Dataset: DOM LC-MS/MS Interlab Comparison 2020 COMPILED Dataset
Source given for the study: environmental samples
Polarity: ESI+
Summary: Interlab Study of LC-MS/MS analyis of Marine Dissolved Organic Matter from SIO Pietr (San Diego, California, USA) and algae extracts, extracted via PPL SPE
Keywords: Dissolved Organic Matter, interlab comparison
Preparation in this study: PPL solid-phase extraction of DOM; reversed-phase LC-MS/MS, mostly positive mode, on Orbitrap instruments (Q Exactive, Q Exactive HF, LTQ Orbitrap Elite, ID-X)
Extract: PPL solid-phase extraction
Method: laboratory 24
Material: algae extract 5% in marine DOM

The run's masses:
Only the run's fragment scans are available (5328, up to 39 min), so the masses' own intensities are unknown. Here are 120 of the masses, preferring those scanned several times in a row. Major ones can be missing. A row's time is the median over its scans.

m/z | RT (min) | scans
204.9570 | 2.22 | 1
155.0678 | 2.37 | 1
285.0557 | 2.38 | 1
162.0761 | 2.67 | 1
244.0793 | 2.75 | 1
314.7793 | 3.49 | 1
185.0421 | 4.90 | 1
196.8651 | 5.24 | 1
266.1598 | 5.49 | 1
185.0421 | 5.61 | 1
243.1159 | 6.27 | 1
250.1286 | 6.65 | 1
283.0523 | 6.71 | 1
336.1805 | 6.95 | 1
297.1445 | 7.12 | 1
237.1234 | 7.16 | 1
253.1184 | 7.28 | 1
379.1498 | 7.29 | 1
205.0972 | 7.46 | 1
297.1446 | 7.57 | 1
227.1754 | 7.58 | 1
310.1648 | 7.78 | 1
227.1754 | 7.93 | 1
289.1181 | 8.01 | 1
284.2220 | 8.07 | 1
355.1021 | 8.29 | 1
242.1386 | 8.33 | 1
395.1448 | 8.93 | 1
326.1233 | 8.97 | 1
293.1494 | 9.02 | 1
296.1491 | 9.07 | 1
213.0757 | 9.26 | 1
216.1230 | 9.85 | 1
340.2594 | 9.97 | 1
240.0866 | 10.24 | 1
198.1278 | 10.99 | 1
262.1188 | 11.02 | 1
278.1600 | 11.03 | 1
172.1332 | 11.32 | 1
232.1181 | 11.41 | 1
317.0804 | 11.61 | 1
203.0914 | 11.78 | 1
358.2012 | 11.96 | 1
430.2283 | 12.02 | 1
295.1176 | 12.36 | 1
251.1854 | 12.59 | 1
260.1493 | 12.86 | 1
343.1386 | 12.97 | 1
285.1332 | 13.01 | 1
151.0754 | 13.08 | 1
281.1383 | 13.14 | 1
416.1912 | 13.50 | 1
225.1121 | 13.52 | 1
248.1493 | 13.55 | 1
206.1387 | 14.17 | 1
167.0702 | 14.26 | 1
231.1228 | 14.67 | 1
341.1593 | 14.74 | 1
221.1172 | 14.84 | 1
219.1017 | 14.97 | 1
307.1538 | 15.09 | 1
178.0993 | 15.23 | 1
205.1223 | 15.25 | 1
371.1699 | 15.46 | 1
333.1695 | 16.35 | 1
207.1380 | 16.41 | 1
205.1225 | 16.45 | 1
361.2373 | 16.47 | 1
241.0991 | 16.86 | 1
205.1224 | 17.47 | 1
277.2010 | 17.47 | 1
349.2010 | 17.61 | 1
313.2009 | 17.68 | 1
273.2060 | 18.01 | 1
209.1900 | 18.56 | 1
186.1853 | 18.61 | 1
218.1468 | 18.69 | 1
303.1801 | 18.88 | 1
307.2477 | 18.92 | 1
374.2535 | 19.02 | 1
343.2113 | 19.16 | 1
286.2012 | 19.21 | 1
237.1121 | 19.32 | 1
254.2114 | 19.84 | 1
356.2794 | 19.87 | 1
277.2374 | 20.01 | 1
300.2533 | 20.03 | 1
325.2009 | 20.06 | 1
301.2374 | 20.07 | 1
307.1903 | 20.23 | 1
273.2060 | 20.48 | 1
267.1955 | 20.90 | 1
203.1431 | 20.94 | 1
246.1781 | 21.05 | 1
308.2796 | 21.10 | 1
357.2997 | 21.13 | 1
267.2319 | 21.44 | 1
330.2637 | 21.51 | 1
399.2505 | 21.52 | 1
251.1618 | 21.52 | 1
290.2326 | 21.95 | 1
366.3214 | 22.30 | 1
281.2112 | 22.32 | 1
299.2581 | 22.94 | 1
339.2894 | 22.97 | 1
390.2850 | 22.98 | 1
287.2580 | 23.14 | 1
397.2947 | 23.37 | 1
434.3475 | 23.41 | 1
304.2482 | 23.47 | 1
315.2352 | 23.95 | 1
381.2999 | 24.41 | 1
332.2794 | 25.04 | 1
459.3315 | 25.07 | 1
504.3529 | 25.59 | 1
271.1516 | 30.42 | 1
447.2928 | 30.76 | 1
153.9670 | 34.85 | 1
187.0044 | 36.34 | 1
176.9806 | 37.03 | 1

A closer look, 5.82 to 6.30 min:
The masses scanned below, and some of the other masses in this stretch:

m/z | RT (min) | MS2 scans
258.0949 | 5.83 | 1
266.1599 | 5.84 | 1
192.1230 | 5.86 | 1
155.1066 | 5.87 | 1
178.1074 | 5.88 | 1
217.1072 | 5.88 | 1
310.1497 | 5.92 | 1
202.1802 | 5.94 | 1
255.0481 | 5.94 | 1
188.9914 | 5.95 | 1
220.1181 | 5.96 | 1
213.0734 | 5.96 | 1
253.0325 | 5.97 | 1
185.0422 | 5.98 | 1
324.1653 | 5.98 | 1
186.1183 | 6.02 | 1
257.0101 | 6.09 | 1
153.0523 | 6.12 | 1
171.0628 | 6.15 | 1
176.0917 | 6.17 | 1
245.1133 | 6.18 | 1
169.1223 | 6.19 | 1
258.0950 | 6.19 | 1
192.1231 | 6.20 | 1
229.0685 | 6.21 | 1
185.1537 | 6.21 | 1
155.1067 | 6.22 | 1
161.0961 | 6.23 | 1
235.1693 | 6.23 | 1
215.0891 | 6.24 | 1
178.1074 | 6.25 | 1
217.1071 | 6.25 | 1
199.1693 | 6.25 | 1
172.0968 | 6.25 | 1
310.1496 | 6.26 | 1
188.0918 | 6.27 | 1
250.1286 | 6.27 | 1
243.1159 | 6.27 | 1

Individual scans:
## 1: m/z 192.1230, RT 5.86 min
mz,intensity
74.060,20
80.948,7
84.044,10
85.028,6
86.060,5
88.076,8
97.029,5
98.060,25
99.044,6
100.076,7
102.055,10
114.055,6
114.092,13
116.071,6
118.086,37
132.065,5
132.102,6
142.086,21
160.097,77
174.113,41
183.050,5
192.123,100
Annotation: Likely formula C8H17NO4 ([M+H]+, ion C8H18NO4+).
Peaks:
  74.060: C3H8NO+ (loss of C5H10O3)
  84.044: C4H6NO+
  85.028: C4H5O2+
  86.060: C4H8NO+ (loss of C4H10O3)
  88.076: C4H10NO+ (loss of C4H8O3)
  97.029: C5H5O2+
  98.060: C5H8NO+
  99.044: C5H7O2+
  100.076: C5H10NO+ (loss of C3H8O3)
  102.055: C4H8NO2+ (loss of C4H10O2)
  114.055: C5H8NO2+
  114.092: C6H12NO+ (loss of C2H6O3)
  116.071: C5H10NO2+ (loss of C3H8O2)
  118.086: C5H12NO2+ (loss of C3H6O2)
  132.065: C5H10NO3+ (loss of C3H8O)
  132.102: C6H14NO2+ (loss of C2H4O2)
  142.086: C7H12NO2+
  160.097: C7H14NO3+ (loss of CH4O)
  174.113: C8H16NO3+ (loss of H2O)
  192.123: precursor

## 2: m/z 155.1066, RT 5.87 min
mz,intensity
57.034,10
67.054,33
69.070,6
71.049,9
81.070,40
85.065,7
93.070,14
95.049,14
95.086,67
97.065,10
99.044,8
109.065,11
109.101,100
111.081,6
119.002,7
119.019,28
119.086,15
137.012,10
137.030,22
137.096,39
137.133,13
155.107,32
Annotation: Likely formula C9H14O2 ([M+H]+, ion C9H15O2+).
Peaks:
  57.034: C3H5O+ (loss of C6H10O)
  67.054: C5H7+ (loss of C4H8O2)
  69.070: C5H9+ (loss of C4H6O2)
  71.049: C4H7O+ (loss of C5H8O)
  81.070: C6H9+ (loss of C3H6O2)
  85.065: C5H9O+ (loss of C4H6O)
  93.070: C7H9+ (loss of C2H6O2)
  95.049: C6H7O+ (loss of C3H8O)
  95.086: C7H11+ (loss of C2H4O2)
  97.065: C6H9O+ (loss of C3H6O)
  99.044: C5H7O2+ (loss of C4H8)
  109.065: C7H9O+ (loss of C2H6O)
  109.101: C8H13+ (loss of CH2O2)
  111.081: C7H11O+ (loss of C2H4O)
  119.086: C9H11+ (loss of 2 H2O)
  137.096: C9H13O+ (loss of H2O)
  155.107: precursor
Ranked candidates for C9H14O2 [M+H]+:
  17% 5-pent-1-enyloxolan-2-one, CCCC=CC1CCC(=O)O1
  83% other

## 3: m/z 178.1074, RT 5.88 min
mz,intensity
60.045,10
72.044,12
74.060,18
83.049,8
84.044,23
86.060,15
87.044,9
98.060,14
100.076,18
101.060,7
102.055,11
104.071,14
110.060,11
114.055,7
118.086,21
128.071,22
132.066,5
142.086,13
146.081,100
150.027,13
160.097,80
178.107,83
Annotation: Likely formula C7H15NO4 ([M+H]+, ion C7H16NO4+).
Peaks:
  60.045: C2H6NO+ (loss of C5H10O3)
  72.044: C3H6NO+ (loss of C4H10O3)
  74.060: C3H8NO+ (loss of C4H8O3)
  83.049: C5H7O+
  84.044: C4H6NO+
  86.060: C4H8NO+ (loss of C3H8O3)
  87.044: C4H7O2+ (loss of C3H9NO2)
  98.060: C5H8NO+
  100.076: C5H10NO+ (loss of C2H6O3)
  101.060: C5H9O2+ (loss of C2H7NO2)
  102.055: C4H8NO2+ (loss of C3H8O2)
  104.071: C4H10NO2+ (loss of C3H6O2)
  110.060: C6H8NO+
  114.055: C5H8NO2+
  118.086: C5H12NO2+ (loss of C2H4O2)
  128.071: C6H10NO2+
  132.066: C5H10NO3+ (loss of C2H6O)
  142.086: C7H12NO2+ (loss of 2 H2O)
  146.081: C6H12NO3+ (loss of CH4O)
  160.097: C7H14NO3+ (loss of H2O)
  178.107: precursor

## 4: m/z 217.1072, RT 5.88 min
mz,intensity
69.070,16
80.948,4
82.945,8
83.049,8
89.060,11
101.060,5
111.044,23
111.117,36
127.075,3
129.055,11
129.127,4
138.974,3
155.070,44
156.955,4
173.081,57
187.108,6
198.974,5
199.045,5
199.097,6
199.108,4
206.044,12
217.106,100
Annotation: Likely formula C10H16O5 ([M+H]+, ion C10H17O5+).
Peaks:
  69.070: C5H9+ (loss of C5H8O5)
  83.049: C5H7O+ (loss of C5H10O4)
  89.060: C4H9O2+ (loss of C6H8O3)
  101.060: C5H9O2+ (loss of C5H8O3)
  111.044: C6H7O2+ (loss of C4H10O3)
  111.117: C8H15+ (loss of C2H2O5)
  127.075: C7H11O2+ (loss of C3H6O3)
  129.055: C6H9O3+ (loss of C4H8O2)
  129.127: C8H17O+ (loss of C2O4)
  155.070: C8H11O3+ (loss of C2H6O2)
  173.081: C8H13O4+ (loss of C2H4O)
  199.097: C10H15O4+ (loss of H2O)
  217.106: precursor
Ranked candidates:
  32% Lactone G (AA-DEG), O=C1CCCCC(=O)OCCOCCO1 as [M+H]+
  8% bis(2-hydroxyethyl) hexanedioate, O=C(CCCCC(=O)OCCO)OCCO as [M+H-H2O]+
  60% other

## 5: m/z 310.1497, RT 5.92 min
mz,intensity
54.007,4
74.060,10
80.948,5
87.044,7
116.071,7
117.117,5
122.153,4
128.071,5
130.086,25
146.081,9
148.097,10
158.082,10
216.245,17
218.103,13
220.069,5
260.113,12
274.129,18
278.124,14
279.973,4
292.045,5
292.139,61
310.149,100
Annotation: Likely formula C12H23NO8 ([M+H]+, ion C12H24NO8+).
Peaks:
  74.060: C3H8NO+
  87.044: C4H7O2+
  116.071: C5H10NO2+ (loss of C7H14O6)
  128.071: C6H10NO2+ (loss of C6H14O6)
  130.086: C6H12NO2+ (loss of C6H12O6)
  146.081: C6H12NO3+ (loss of C6H12O5)
  148.097: C6H14NO3+ (loss of C6H10O5)
  158.082: C7H12NO3+ (loss of C5H12O5)
  218.103: C9H16NO5+ (loss of C3H8O3)
  260.113: C11H18NO6+
  274.129: C12H20NO6+ (loss of 2 H2O)
  278.124: C11H20NO7+ (loss of CH4O)
  292.139: C12H22NO7+ (loss of H2O)
  310.149: precursor

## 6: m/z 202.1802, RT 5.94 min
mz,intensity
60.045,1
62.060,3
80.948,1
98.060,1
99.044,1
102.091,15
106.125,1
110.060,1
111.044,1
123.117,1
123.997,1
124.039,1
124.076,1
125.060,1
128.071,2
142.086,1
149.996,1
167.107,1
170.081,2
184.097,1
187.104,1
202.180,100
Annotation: Composition C11H24NO2+; not identified further. This ion alone may not settle the call.
Peaks:
  99.044: C5H7O2+
  123.117: C9H15+
  202.180: precursor

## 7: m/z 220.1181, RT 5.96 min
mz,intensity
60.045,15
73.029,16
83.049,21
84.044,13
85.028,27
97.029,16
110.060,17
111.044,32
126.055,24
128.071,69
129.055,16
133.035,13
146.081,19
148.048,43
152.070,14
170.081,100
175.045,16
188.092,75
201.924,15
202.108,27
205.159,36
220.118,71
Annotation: Likely formula C9H17NO5 ([M+H]+, ion C9H18NO5+). Likely class: Organooxygen compounds.
Peaks:
  60.045: C2H6NO+ (loss of C7H12O4)
  73.029: C3H5O2+ (loss of C6H13NO3)
  83.049: C5H7O+ (loss of C4H11NO4)
  84.044: C4H6NO+ (loss of C5H12O4)
  85.028: C4H5O2+ (loss of C5H13NO3)
  97.029: C5H5O2+
  110.060: C6H8NO+
  111.044: C6H7O2+
  126.055: C6H8NO2+
  128.071: C6H10NO2+ (loss of C3H8O3)
  129.055: C6H9O3+ (loss of C3H9NO2)
  146.081: C6H12NO3+ (loss of C3H6O2)
  152.070: C8H10NO2+
  170.081: C8H12NO3+
  188.092: C8H14NO4+ (loss of CH4O)
  202.108: C9H16NO4+ (loss of H2O)
  220.118: precursor

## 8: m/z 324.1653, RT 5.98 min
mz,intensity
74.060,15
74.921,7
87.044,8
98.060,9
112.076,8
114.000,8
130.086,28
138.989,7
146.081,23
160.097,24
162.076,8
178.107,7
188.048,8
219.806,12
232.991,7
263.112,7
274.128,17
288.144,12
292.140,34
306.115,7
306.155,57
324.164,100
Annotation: Likely formula C13H25NO8 ([M+H]+, ion C13H26NO8+).
Peaks:
  74.060: C3H8NO+
  87.044: C4H7O2+
  98.060: C5H8NO+
  112.076: C6H10NO+
  130.086: C6H12NO2+ (loss of C7H14O6)
  146.081: C6H12NO3+ (loss of C7H14O5)
  160.097: C7H14NO3+ (loss of C6H12O5)
  162.076: C6H12NO4+ (loss of C7H14O4)
  178.107: C7H16NO4+ (loss of C6H10O4)
  263.112: C11H19O7+ (loss of C2H7NO)
  274.128: C12H20NO6+
  288.144: C13H22NO6+ (loss of 2 H2O)
  292.140: C12H22NO7+ (loss of CH4O)
  306.155: C13H24NO7+ (loss of H2O)
  324.164: precursor

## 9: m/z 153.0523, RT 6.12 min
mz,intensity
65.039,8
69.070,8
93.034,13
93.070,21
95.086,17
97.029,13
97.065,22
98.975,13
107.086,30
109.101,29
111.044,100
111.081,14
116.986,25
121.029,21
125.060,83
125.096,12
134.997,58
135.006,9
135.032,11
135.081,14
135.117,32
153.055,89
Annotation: Composition C8H9O3+; not identified further.
Peaks:
  65.039: C5H5+ (loss of C3H4O3)
  69.070: C5H9+ (loss of C3O3)
  93.034: C6H5O+ (loss of C2H4O2)
  97.029: C5H5O2+ (loss of C3H4O)
  97.065: C6H9O+ (loss of C2O2)
  111.044: C6H7O2+ (loss of C2H2O)
  121.029: C7H5O2+ (loss of CH4O)
  125.060: C7H9O2+ (loss of CO)
  153.055: precursor

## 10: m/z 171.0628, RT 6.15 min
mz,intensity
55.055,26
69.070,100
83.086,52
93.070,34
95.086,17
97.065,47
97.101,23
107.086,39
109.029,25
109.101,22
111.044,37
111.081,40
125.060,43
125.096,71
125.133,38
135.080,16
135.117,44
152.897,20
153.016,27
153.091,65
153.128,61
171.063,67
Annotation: Likely formula C6H12O4 ([M+Na]+, ion C6H12NaO4+).

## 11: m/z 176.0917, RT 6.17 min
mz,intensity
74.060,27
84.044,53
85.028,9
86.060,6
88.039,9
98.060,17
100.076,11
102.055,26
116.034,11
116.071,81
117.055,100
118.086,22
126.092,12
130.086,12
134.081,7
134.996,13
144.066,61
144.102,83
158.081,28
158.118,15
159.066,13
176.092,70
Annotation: Likely formula C7H13NO4 ([M+H]+, ion C7H14NO4+).
Peaks:
  74.060: C3H8NO+ (loss of C4H6O3)
  84.044: C4H6NO+ (loss of C3H8O3)
  85.028: C4H5O2+ (loss of C3H9NO2)
  86.060: C4H8NO+ (loss of C3H6O3)
  88.039: C3H6NO2+ (loss of C4H8O2)
  98.060: C5H8NO+ (loss of C2H6O3)
  100.076: C5H10NO+ (loss of C2H4O3)
  102.055: C4H8NO2+ (loss of C3H6O2)
  116.034: C4H6NO3+ (loss of C3H8O)
  116.071: C5H10NO2+ (loss of C2H4O2)
  117.055: C5H9O3+ (loss of C2H5NO)
  118.086: C5H12NO2+ (loss of C2H2O2)
  130.086: C6H12NO2+ (loss of CH2O2)
  134.081: C5H12NO3+ (loss of C2H2O)
  144.066: C6H10NO3+ (loss of CH4O)
  158.081: C7H12NO3+ (loss of H2O)
  159.066: C7H11O4+ (loss of NH3)
  176.092: precursor

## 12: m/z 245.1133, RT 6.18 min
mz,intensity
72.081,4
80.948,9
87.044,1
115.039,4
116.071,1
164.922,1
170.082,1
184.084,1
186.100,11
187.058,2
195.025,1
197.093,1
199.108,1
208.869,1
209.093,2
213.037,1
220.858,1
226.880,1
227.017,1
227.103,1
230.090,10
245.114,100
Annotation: [M+H]+ of C10H16N2O5, probably palythine, COC1C(=N)CC(O)(CO)CC1=NCC(=O)O. Likely class: Carboxylic acids and derivatives.
Peaks:
  72.081: C4H10N+ (loss of C6H7NO5)
  87.044: C4H7O2+ (loss of C6H10N2O3)
  115.039: C5H7O3+ (loss of C5H10N2O2)
  116.071: C5H10NO2+ (loss of C5H7NO3)
  170.082: C8H12NO3+ (loss of C2H5NO2)
  199.108: C9H15N2O3+ (loss of CH2O2)
  209.093: C10H13N2O3+ (loss of 2 H2O)
  227.103: C10H15N2O4+ (loss of H2O)
  230.090: C9H14N2O5+•
  245.114: precursor
Ranked candidates for C10H16N2O5 [M+H]+:
  83% palythine, COC1C(=N)CC(O)(CO)CC1=NCC(=O)O
  17% other

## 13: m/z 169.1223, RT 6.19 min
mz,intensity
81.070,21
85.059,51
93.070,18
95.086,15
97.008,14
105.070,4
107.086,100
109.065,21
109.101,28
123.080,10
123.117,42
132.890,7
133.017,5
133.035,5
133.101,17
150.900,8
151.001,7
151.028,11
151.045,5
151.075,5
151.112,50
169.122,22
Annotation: Likely formula C10H16O2 ([M+H]+, ion C10H17O2+).
Peaks:
  81.070: C6H9+ (loss of C4H8O2)
  93.070: C7H9+ (loss of C3H8O2)
  95.086: C7H11+ (loss of C3H6O2)
  105.070: C8H9+
  107.086: C8H11+ (loss of C2H6O2)
  109.065: C7H9O+ (loss of C3H8O)
  109.101: C8H13+ (loss of C2H4O2)
  123.080: C8H11O+ (loss of C2H6O)
  123.117: C9H15+ (loss of CH2O2)
  133.101: C10H13+ (loss of 2 H2O)
  151.112: C10H15O+ (loss of H2O)
  169.122: precursor

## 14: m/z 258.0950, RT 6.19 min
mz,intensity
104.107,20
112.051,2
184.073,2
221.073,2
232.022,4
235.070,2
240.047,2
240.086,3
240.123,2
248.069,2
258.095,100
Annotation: [M+Na]+ of C9H17NO6; a weak lead is Methyl 2-acetamido-2-deoxy-glucopyranoside, COC1OC(CO)C(O)C(O)C1NC(C)=O or something close to it. This ion alone may not settle the call.
Peaks:
  104.107: C5H14NO+ (loss of C4H3NaO5)
  258.095: precursor

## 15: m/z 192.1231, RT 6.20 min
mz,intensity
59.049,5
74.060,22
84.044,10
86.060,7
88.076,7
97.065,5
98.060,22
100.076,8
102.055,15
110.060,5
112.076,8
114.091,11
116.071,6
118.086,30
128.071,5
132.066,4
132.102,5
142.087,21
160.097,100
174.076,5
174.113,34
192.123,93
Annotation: Likely formula C8H17NO4 ([M+H]+, ion C8H18NO4+).
Peaks:
  59.049: C3H7O+ (loss of C5H11NO3)
  74.060: C3H8NO+ (loss of C5H10O3)
  84.044: C4H6NO+
  86.060: C4H8NO+ (loss of C4H10O3)
  88.076: C4H10NO+ (loss of C4H8O3)
  97.065: C6H9O+
  98.060: C5H8NO+
  100.076: C5H10NO+ (loss of C3H8O3)
  102.055: C4H8NO2+ (loss of C4H10O2)
  110.060: C6H8NO+
  112.076: C6H10NO+
  114.091: C6H12NO+ (loss of C2H6O3)
  116.071: C5H10NO2+ (loss of C3H8O2)
  118.086: C5H12NO2+ (loss of C3H6O2)
  128.071: C6H10NO2+
  132.066: C5H10NO3+ (loss of C3H8O)
  132.102: C6H14NO2+ (loss of C2H4O2)
  142.087: C7H12NO2+
  160.097: C7H14NO3+ (loss of CH4O)
  174.113: C8H16NO3+ (loss of H2O)
  192.123: precursor

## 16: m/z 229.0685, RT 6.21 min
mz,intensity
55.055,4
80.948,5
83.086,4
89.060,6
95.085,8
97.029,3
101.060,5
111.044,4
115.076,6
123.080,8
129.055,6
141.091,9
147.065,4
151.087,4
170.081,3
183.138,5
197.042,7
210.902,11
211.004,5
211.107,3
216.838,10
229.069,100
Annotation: Neutral losses: CH4O to 197.042. Small ions: 147.065 C6H11O4+, 129.055 C6H9O3+, 115.076 C6H11O2+, 101.060 C5H9O2+, 89.060 C4H9O2+, 55.055 C4H7+. Commonly read as 89.060 (polyethylene glycol unit), though other structures fit.

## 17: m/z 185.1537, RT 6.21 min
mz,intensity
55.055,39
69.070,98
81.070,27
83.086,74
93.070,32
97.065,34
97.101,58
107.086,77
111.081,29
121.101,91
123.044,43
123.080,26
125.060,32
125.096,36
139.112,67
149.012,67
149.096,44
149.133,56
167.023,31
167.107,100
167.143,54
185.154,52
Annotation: Composition C11H21O2+; not identified further.
Peaks:
  55.055: C4H7+ (loss of C7H14O2)
  69.070: C5H9+ (loss of C6H12O2)
  81.070: C6H9+ (loss of C5H12O2)
  83.086: C6H11+ (loss of C5H10O2)
  93.070: C7H9+
  97.065: C6H9O+ (loss of C5H12O)
  97.101: C7H13+ (loss of C4H8O2)
  107.086: C8H11+
  111.081: C7H11O+ (loss of C4H10O)
  121.101: C9H13+
  123.080: C8H11O+
  125.096: C8H13O+ (loss of C3H8O)
  139.112: C9H15O+ (loss of C2H6O)
  149.133: C11H17+ (loss of 2 H2O)
  167.143: C11H19O+ (loss of H2O)
  185.154: precursor

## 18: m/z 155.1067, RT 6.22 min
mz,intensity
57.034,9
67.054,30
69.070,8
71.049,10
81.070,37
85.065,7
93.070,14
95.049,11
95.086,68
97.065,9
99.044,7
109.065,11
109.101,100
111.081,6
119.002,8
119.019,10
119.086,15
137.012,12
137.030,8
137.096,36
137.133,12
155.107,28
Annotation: Likely formula C9H14O2 ([M+H]+, ion C9H15O2+).
Peaks:
  57.034: C3H5O+ (loss of C6H10O)
  67.054: C5H7+ (loss of C4H8O2)
  69.070: C5H9+ (loss of C4H6O2)
  71.049: C4H7O+ (loss of C5H8O)
  81.070: C6H9+ (loss of C3H6O2)
  85.065: C5H9O+ (loss of C4H6O)
  93.070: C7H9+ (loss of C2H6O2)
  95.049: C6H7O+ (loss of C3H8O)
  95.086: C7H11+ (loss of C2H4O2)
  97.065: C6H9O+ (loss of C3H6O)
  99.044: C5H7O2+ (loss of C4H8)
  109.065: C7H9O+ (loss of C2H6O)
  109.101: C8H13+ (loss of CH2O2)
  111.081: C7H11O+ (loss of C2H4O)
  119.086: C9H11+ (loss of 2 H2O)
  137.096: C9H13O+ (loss of H2O)
  155.107: precursor
Ranked candidates for C9H14O2 [M+H]+:
  18% 5-pent-1-enyloxolan-2-one, CCCC=CC1CCC(=O)O1
  82% other

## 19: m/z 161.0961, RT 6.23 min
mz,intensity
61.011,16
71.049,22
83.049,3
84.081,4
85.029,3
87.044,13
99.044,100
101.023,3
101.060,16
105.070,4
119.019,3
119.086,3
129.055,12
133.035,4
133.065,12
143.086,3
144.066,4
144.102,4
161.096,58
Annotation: Composition C11H13O+; not identified further. Possibly formed in the source.

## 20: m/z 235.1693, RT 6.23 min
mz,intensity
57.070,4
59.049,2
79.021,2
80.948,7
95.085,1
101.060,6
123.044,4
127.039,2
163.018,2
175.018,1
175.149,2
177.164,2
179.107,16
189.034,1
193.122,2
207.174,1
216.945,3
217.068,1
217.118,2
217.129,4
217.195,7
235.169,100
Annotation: Likely formula C15H22O2 ([M+H]+, ion C15H23O2+).
Peaks:
  57.070: C4H9+ (loss of C11H14O2)
  59.049: C3H7O+ (loss of C12H16O)
  95.085: C7H11+ (loss of C8H12O2)
  101.060: C5H9O2+ (loss of C10H14)
  123.044: C7H7O2+ (loss of C8H16)
  175.149: C13H19+ (loss of C2H4O2)
  177.164: C13H21+ (loss of C2H2O2)
  179.107: C11H15O2+ (loss of C4H8)
  193.122: C12H17O2+ (loss of C3H6)
  207.174: C14H23O+ (loss of CO)
  235.169: precursor
Ranked candidates for C15H22O2 [M+H]+:
  9% 3,5-Di-tert-butylsalicylaldehyde, CC(C)(C)c1cc(C=O)c(O)c(C(C)(C)C)c1
  7% 3,5-Ditert-butyl-4-hydroxybenzaldehyde, CC(C)(C)c1cc(C=O)cc(C(C)(C)C)c1O
  84% other

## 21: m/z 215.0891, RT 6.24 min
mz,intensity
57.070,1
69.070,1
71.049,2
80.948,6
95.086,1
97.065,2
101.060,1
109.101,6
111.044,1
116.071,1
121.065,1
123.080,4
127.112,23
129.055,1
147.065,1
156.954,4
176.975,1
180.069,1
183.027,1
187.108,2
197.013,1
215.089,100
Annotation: Likely formula C8H16O5 ([M+Na]+, ion C8H16NaO5+).
Peaks:
  57.070: C4H9+ (loss of C4H7NaO5)
  69.070: C5H9+ (loss of C3H7NaO5)
  71.049: C4H7O+ (loss of C4H9NaO4)
  95.086: C7H11+
  97.065: C6H9O+
  101.060: C5H9O2+ (loss of C3H7NaO3)
  111.044: C6H7O2+
  121.065: C8H9O+
  123.080: C8H11O+
  129.055: C6H9O3+
  147.065: C6H11O4+ (loss of C2H5NaO)
  215.089: precursor

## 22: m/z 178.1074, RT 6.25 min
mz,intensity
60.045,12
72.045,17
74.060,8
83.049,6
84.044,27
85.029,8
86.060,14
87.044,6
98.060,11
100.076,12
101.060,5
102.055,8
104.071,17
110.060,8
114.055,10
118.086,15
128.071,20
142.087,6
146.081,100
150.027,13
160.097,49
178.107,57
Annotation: Likely formula C7H15NO4 ([M+H]+, ion C7H16NO4+). Likely class: Organooxygen compounds.
Peaks:
  60.045: C2H6NO+ (loss of C5H10O3)
  72.045: C3H6NO+ (loss of C4H10O3)
  74.060: C3H8NO+ (loss of C4H8O3)
  83.049: C5H7O+
  84.044: C4H6NO+
  85.029: C4H5O2+
  86.060: C4H8NO+ (loss of C3H8O3)
  87.044: C4H7O2+ (loss of C3H9NO2)
  98.060: C5H8NO+
  100.076: C5H10NO+ (loss of C2H6O3)
  101.060: C5H9O2+ (loss of C2H7NO2)
  102.055: C4H8NO2+ (loss of C3H8O2)
  104.071: C4H10NO2+ (loss of C3H6O2)
  110.060: C6H8NO+
  114.055: C5H8NO2+
  118.086: C5H12NO2+ (loss of C2H4O2)
  128.071: C6H10NO2+
  142.087: C7H12NO2+ (loss of 2 H2O)
  146.081: C6H12NO3+ (loss of CH4O)
  160.097: C7H14NO3+ (loss of H2O)
  178.107: precursor

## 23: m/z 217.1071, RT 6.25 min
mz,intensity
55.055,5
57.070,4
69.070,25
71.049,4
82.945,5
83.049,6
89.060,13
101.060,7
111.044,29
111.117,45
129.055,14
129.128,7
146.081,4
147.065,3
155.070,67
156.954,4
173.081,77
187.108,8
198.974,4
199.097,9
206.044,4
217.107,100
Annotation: Likely formula C10H16O5 ([M+H]+, ion C10H17O5+).
Peaks:
  55.055: C4H7+ (loss of C6H10O5)
  57.070: C4H9+ (loss of C6H8O5)
  69.070: C5H9+ (loss of C5H8O5)
  71.049: C4H7O+ (loss of C6H10O4)
  83.049: C5H7O+ (loss of C5H10O4)
  89.060: C4H9O2+ (loss of C6H8O3)
  101.060: C5H9O2+ (loss of C5H8O3)
  111.044: C6H7O2+ (loss of C4H10O3)
  111.117: C8H15+ (loss of C2H2O5)
  129.055: C6H9O3+ (loss of C4H8O2)
  129.128: C8H17O+ (loss of C2O4)
  147.065: C6H11O4+ (loss of C4H6O)
  155.070: C8H11O3+ (loss of C2H6O2)
  173.081: C8H13O4+ (loss of C2H4O)
  199.097: C10H15O4+ (loss of H2O)
  217.107: precursor
Ranked candidates:
  32% Lactone G (AA-DEG), O=C1CCCCC(=O)OCCOCCO1 as [M+H]+
  8% bis(2-hydroxyethyl) hexanedioate, O=C(CCCCC(=O)OCCO)OCCO as [M+H-H2O]+
  60% other

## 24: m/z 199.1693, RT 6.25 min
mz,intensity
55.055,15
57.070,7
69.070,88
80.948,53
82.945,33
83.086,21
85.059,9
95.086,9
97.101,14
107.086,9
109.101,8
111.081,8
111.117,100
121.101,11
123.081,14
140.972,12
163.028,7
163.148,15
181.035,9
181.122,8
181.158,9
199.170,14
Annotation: Composition C12H23O2+; not identified further.
Peaks:
  55.055: C4H7+ (loss of C8H16O2)
  57.070: C4H9+ (loss of C8H14O2)
  69.070: C5H9+ (loss of C7H14O2)
  83.086: C6H11+ (loss of C6H12O2)
  95.086: C7H11+ (loss of C5H12O2)
  97.101: C7H13+ (loss of C5H10O2)
  107.086: C8H11+
  109.101: C8H13+ (loss of C4H10O2)
  111.081: C7H11O+ (loss of C5H12O)
  111.117: C8H15+ (loss of C4H8O2)
  121.101: C9H13+
  163.148: C12H19+ (loss of 2 H2O)
  181.158: C12H21O+ (loss of H2O)
  199.170: precursor

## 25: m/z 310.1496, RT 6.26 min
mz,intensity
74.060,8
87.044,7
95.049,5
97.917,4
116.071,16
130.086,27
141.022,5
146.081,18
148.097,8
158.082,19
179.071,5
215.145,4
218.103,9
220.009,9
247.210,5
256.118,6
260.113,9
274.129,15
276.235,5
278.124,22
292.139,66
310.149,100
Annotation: Likely formula C12H23NO8 ([M+H]+, ion C12H24NO8+). Likely class: Organooxygen compounds.
Peaks:
  74.060: C3H8NO+
  87.044: C4H7O2+
  95.049: C6H7O+
  116.071: C5H10NO2+ (loss of C7H14O6)
  130.086: C6H12NO2+ (loss of C6H12O6)
  146.081: C6H12NO3+ (loss of C6H12O5)
  148.097: C6H14NO3+ (loss of C6H10O5)
  158.082: C7H12NO3+ (loss of C5H12O5)
  179.071: C10H11O3+
  218.103: C9H16NO5+ (loss of C3H8O3)
  256.118: C12H18NO5+ (loss of 3 H2O)
  260.113: C11H18NO6+
  274.129: C12H20NO6+ (loss of 2 H2O)
  278.124: C11H20NO7+ (loss of CH4O)
  292.139: C12H22NO7+ (loss of H2O)
  310.149: precursor

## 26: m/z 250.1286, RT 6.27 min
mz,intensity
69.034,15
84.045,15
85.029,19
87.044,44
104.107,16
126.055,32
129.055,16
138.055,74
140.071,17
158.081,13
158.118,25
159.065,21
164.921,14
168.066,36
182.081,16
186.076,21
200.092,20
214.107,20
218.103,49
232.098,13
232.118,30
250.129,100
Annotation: Likely formula C10H19NO6 ([M+H]+, ion C10H20NO6+). Likely class: Organooxygen compounds.
Peaks:
  69.034: C4H5O+ (loss of C6H15NO5)
  84.045: C4H6NO+ (loss of C6H14O5)
  85.029: C4H5O2+ (loss of C6H15NO4)
  87.044: C4H7O2+ (loss of C6H13NO4)
  104.107: C5H14NO+ (loss of C5H6O5)
  126.055: C6H8NO2+
  129.055: C6H9O3+ (loss of C4H11NO3)
  138.055: C7H8NO2+
  140.071: C7H10NO2+
  158.081: C7H12NO3+ (loss of C3H8O3)
  158.118: C8H16NO2+ (loss of C2H4O4)
  159.065: C7H11O4+ (loss of C3H9NO2)
  168.066: C8H10NO3+
  182.081: C9H12NO3+
  186.076: C8H12NO4+
  200.092: C9H14NO4+
  214.107: C10H16NO4+ (loss of 2 H2O)
  218.103: C9H16NO5+ (loss of CH4O)
  232.118: C10H18NO5+ (loss of H2O)
  250.129: precursor

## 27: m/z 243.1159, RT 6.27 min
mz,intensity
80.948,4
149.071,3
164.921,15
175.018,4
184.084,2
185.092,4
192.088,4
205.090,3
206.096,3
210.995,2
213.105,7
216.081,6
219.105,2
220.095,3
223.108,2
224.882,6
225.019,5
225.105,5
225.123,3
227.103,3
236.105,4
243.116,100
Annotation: Neutral losses: H2O to 225.105, CH2O to 213.105.

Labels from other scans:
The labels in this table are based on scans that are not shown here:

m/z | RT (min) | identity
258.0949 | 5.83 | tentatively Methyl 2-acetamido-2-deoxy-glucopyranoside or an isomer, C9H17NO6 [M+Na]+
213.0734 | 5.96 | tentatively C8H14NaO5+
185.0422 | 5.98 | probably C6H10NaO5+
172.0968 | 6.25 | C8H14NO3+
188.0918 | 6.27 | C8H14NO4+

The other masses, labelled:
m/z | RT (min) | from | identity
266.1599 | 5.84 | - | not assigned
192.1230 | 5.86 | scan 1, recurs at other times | probably C8H17NO4 [M+H]+ (perhaps background, or a peak's tail)
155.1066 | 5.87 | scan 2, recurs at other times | probably C9H14O2 [M+H]+ (perhaps background, or a peak's tail)
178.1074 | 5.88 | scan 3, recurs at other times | probably C7H15NO4 [M+H]+ (perhaps background, or a peak's tail)
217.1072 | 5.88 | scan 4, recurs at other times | probably C10H16O5 [M+H]+ (perhaps background, or a peak's tail)
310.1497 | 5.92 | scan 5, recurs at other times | probably C12H23NO8 [M+H]+ (perhaps background, or a peak's tail)
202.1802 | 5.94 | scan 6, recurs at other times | probably C11H24NO2+ (perhaps background, or a peak's tail)
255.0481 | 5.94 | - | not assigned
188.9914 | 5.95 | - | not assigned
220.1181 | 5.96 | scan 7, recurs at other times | probably C9H17NO5 [M+H]+ (perhaps background, or a peak's tail)
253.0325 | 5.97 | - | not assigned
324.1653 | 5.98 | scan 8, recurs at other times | probably C13H25NO8 [M+H]+ (perhaps background, or a peak's tail)
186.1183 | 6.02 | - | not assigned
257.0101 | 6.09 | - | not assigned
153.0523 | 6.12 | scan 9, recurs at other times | C8H9O3+ (perhaps background, or a peak's tail)
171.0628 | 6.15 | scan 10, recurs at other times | probably C6H12O4 [M+Na]+ (perhaps background, or a peak's tail)
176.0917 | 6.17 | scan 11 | probably C7H13NO4 [M+H]+
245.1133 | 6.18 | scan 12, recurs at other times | likely palythine, C10H16N2O5 [M+H]+ (perhaps background, or a peak's tail)
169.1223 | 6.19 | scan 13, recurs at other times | probably C10H16O2 [M+H]+ (perhaps background, or a peak's tail)
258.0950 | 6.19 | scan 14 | tentatively Methyl 2-acetamido-2-deoxy-glucopyranoside or an isomer, C9H17NO6 [M+Na]+
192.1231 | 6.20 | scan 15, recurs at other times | probably C8H17NO4 [M+H]+ (perhaps background, or a peak's tail)
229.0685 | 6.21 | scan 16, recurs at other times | not assigned (perhaps background, or a peak's tail)
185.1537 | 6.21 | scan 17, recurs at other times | C11H21O2+ (perhaps background, or a peak's tail)
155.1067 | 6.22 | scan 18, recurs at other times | probably C9H14O2 [M+H]+ (perhaps background, or a peak's tail)
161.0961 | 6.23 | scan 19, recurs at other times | probably C11H13O+ (perhaps background, or a peak's tail)
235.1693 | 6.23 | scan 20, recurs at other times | probably C15H22O2 [M+H]+ (perhaps background, or a peak's tail)
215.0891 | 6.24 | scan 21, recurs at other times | probably C8H16O5 [M+Na]+ (perhaps background, or a peak's tail)
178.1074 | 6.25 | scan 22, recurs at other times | probably C7H15NO4 [M+H]+ (perhaps background, or a peak's tail)
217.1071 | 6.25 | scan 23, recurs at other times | probably C10H16O5 [M+H]+ (perhaps background, or a peak's tail)
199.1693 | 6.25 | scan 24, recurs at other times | C12H23O2+ (perhaps background, or a peak's tail)
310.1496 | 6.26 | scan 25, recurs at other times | probably C12H23NO8 [M+H]+ (perhaps background, or a peak's tail)
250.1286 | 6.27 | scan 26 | probably C10H19NO6 [M+H]+
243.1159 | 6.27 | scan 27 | not assigned